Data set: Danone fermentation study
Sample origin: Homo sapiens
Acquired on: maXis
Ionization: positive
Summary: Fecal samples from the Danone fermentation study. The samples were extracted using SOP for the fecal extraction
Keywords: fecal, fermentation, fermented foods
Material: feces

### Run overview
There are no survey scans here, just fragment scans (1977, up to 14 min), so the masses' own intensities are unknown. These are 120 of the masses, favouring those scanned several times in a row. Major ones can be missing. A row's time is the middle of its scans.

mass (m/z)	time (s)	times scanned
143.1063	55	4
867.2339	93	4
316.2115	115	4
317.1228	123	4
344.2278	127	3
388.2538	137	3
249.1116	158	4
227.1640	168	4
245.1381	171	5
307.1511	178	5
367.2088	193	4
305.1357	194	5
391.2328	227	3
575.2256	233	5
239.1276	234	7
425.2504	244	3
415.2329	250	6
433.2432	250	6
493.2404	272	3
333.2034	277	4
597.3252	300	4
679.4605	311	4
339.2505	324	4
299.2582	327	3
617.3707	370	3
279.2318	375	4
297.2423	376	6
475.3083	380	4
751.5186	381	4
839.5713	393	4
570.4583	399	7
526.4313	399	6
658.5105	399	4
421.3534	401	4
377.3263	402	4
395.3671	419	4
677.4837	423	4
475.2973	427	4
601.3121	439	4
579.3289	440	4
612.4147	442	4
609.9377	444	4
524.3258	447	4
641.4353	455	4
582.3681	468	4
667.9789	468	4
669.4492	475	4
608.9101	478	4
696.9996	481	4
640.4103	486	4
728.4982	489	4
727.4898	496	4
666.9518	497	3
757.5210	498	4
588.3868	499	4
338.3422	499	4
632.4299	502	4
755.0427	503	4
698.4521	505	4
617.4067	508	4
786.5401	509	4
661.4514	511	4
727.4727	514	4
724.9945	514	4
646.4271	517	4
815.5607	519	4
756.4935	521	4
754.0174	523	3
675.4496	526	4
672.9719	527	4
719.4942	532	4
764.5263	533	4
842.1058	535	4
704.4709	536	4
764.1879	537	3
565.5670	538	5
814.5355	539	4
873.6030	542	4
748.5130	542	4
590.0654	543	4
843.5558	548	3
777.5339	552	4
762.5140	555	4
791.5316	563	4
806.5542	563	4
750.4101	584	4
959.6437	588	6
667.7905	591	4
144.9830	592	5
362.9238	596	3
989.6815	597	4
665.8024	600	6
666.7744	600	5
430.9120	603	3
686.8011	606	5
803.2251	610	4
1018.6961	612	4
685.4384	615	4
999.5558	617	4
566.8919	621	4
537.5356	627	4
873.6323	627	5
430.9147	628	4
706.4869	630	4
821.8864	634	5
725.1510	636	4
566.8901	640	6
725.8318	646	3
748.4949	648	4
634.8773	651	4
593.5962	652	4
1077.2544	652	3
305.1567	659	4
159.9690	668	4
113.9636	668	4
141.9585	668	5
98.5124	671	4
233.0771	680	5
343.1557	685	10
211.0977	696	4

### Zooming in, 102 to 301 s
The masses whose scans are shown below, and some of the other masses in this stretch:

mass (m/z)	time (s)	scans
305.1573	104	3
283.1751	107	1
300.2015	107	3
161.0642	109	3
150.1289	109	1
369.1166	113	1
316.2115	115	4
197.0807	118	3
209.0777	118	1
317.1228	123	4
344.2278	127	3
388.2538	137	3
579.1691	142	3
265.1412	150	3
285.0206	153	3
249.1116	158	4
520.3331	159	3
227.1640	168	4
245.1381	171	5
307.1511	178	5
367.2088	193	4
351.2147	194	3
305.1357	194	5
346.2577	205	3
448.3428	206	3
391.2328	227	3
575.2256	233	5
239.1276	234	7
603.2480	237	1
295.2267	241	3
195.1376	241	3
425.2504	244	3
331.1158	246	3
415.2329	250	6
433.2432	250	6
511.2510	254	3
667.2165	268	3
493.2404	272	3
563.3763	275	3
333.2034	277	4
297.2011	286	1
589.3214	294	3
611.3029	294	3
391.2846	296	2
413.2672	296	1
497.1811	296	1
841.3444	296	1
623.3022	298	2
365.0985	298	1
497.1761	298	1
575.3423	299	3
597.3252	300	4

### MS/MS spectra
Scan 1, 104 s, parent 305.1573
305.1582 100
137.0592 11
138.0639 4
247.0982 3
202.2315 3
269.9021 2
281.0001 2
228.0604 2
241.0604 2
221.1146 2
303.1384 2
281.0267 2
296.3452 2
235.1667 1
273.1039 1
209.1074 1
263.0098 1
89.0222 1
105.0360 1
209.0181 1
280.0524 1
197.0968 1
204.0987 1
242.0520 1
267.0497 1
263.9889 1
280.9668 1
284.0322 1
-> The ion is C12H26NaO7+. Another ion of the same compound would help confirm this.

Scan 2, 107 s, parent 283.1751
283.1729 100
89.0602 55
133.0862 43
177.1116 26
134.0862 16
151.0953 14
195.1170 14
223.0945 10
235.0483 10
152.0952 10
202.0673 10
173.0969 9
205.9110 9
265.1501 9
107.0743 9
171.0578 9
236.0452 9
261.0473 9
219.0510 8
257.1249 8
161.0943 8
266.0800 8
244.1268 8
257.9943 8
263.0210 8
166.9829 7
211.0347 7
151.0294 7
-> Tentatively Hexaethylene glycol, OCCOCCOCCOCCOCCOCCO (C12H26O7, [M+H]+).

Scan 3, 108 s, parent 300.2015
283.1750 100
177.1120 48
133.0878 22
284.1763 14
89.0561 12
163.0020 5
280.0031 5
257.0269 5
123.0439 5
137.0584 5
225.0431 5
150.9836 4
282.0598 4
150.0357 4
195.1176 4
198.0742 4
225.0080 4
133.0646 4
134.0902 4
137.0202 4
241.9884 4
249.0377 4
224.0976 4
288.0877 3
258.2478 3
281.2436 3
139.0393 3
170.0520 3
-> Appears at about the same time as scan 2, and together they fit one molecule, C12H26O7, as [M+H]+ there and [M+NH4]+ here. So this ion is probably C12H30NO7+.
Peak assignments:
- 283.1750 C12H27O7+
- 123.0439 C7H7O2+

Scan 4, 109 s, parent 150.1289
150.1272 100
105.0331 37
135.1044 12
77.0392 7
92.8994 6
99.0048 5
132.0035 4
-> Ion formula probably C10H16N+.

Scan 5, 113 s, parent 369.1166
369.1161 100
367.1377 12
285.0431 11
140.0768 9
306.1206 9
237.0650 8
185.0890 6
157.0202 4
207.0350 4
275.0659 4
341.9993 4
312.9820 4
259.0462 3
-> Ion formula probably C15H22NaO9+. Another ion of the same compound would help confirm this.

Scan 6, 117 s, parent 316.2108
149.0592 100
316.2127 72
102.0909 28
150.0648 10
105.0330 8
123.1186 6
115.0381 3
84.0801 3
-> Ion C16H30NO5+, likely [M+H]+ of C16H29NO5; structure open. A better scan would help confirm this.
Candidates for C16H29NO5 [M+H]+, with the chance of each:
- COC(=O)CCC(=O)OCCN1C(C)(C)CC(O)CC1(C)C (0.15)
- COC(=O)CCC(=O)OC1CC(C)(C)N(CCO)C(C)(C)C1 (in silico) (0.04)
- none of these (0.81)
Peak assignments:
- 316.2127 C16H30NO5+ precursor
- 149.0592 C9H9O2+
- 105.0330 C7H5O+
- 102.0909 C5H12NO+

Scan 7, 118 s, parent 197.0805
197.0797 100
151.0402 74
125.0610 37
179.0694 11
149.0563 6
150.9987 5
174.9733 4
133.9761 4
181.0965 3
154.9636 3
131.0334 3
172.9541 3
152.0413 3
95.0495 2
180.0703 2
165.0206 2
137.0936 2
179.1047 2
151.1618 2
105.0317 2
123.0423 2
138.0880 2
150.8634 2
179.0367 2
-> The ion is C10H13O4+. A better scan would help confirm this.

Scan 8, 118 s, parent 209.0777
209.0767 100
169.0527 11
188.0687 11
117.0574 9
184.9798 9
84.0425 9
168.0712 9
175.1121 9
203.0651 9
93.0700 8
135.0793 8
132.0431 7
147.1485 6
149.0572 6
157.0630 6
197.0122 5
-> Ion formula probably C9H14NaO4+. A better scan would help confirm this.

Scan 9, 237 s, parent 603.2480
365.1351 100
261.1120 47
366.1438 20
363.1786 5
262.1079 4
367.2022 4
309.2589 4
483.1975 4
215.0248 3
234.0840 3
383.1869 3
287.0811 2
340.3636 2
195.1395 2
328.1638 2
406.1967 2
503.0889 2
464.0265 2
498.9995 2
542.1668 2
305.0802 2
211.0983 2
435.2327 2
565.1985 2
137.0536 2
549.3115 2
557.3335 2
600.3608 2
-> Ion formula probably C37H35N2O6+.

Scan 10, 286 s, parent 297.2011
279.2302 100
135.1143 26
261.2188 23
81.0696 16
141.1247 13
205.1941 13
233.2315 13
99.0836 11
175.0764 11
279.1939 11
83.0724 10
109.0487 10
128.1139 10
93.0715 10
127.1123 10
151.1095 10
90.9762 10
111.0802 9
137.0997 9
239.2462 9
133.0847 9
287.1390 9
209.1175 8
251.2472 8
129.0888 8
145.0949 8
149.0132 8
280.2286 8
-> Fragments with one fitting formula: 127.1123 C8H15O+, 109.0487 C3H9O4+, 81.0696 C6H9+.

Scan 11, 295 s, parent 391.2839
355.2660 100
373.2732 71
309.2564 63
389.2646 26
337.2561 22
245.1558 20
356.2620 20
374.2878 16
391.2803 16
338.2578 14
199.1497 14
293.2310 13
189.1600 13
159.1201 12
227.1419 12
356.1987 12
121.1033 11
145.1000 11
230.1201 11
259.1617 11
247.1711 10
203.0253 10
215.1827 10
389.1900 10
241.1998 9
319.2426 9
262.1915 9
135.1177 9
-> The ion is C24H39O4+.

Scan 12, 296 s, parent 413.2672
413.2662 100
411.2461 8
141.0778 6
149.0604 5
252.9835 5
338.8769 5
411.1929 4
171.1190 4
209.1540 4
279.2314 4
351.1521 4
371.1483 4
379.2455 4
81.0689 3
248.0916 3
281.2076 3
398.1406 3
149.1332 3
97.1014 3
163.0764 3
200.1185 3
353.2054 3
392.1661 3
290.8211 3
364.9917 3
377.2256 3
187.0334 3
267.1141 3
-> Ion formula probably C24H38NaO4+. A better scan would help confirm this.

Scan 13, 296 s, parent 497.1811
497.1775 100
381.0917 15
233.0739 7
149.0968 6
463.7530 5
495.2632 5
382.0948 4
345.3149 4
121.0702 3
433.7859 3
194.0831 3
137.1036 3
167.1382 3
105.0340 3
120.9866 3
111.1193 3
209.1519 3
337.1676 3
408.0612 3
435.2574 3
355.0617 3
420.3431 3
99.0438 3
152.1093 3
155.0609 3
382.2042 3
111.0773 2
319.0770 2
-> Ion formula probably C25H30NaO9+. A better scan would help confirm this.

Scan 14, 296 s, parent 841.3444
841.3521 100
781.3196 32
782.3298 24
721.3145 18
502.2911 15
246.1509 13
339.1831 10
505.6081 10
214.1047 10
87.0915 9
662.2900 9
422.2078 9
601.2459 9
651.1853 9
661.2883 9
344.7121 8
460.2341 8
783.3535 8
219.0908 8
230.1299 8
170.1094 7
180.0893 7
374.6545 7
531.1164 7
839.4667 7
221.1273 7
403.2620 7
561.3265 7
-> Losses from the precursor: C2H4O2 to 781.3196. Fragments with one fitting formula: 87.0915 C4H11N2+.

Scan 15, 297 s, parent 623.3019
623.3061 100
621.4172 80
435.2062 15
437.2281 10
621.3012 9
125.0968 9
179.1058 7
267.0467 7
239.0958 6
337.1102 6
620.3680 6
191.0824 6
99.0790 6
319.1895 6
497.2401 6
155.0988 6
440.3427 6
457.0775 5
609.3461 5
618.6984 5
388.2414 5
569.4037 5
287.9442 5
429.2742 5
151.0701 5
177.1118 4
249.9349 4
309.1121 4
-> Fragments with one fitting formula: 125.0968 C8H13O+.

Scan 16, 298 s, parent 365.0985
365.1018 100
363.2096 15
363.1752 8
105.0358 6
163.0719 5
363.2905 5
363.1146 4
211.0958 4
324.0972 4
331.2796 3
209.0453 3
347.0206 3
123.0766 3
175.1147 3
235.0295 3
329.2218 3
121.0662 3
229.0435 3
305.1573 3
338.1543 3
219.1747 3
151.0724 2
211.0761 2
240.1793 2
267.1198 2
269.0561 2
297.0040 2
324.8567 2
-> Ion formula probably C19H18NaO6+. A better scan would help confirm this.

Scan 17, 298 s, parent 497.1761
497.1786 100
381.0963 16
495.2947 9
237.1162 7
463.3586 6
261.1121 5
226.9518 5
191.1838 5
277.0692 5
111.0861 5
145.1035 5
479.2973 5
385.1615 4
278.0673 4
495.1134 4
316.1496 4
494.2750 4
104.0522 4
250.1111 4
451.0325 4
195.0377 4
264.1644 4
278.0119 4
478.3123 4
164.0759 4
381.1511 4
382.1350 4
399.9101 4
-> Ion formula probably C25H30NaO9+. A better scan would help confirm this.

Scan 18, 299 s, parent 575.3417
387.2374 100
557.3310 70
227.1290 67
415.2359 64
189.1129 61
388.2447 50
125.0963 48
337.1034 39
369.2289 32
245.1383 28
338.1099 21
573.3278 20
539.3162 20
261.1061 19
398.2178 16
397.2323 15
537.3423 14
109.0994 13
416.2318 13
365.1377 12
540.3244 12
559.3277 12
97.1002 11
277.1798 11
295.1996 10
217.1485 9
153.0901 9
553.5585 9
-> Ion formula probably C29H51O11+. A better scan would help confirm this.

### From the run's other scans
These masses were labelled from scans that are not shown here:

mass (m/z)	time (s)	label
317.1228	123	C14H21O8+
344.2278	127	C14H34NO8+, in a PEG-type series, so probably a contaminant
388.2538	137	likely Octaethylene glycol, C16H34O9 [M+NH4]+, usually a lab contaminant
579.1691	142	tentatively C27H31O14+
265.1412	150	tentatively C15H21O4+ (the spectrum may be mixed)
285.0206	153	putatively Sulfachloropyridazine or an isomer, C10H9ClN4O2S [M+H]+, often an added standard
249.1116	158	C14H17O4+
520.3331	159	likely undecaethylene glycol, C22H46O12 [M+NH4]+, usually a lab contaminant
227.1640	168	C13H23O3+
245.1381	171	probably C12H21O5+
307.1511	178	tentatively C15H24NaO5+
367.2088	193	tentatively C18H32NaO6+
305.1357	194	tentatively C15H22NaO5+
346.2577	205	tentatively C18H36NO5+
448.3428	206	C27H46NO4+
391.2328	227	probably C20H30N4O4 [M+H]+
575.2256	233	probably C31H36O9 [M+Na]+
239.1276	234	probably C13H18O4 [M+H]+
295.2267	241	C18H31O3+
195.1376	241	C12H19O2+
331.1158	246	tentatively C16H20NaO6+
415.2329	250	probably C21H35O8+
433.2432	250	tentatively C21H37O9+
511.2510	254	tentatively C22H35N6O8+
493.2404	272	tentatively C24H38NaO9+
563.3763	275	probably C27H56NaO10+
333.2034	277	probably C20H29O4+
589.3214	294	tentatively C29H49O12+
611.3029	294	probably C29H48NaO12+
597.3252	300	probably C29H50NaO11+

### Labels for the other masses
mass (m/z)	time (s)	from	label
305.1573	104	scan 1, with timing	probably [M+Na]+ of the molecule that gives 283.1751 (tentatively Hexaethylene glycol), usually a lab contaminant
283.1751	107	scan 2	tentatively Hexaethylene glycol, C12H26O7 [M+H]+, usually a lab contaminant
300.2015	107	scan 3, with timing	probably [M+NH4]+ of the molecule that gives 283.1751 (tentatively Hexaethylene glycol), usually a lab contaminant
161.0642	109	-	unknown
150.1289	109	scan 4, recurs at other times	tentatively C10H16N+ (perhaps background, or a peak's tail)
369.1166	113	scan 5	tentatively C15H22NaO9+
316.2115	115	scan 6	probably C16H29NO5 [M+H]+
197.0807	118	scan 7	probably C10H13O4+
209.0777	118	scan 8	tentatively C9H14NaO4+
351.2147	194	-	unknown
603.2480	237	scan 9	tentatively C37H35N2O6+
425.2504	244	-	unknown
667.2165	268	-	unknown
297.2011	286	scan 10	unknown
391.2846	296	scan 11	probably C24H39O4+
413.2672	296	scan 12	tentatively C24H38NaO4+
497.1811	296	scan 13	tentatively C25H30NaO9+
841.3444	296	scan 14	unknown
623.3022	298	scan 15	unknown
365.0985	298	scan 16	tentatively C19H18NaO6+
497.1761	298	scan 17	tentatively C25H30NaO9+
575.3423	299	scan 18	tentatively C29H51O11+

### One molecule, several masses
- At 107 s, 3 masses probably come from one molecule, tentatively Hexaethylene glycol (C12H26O7), usually a lab contaminant: 283.1751 [M+H]+, 305.1573 [M+Na]+ and 300.2015 [M+NH4]+.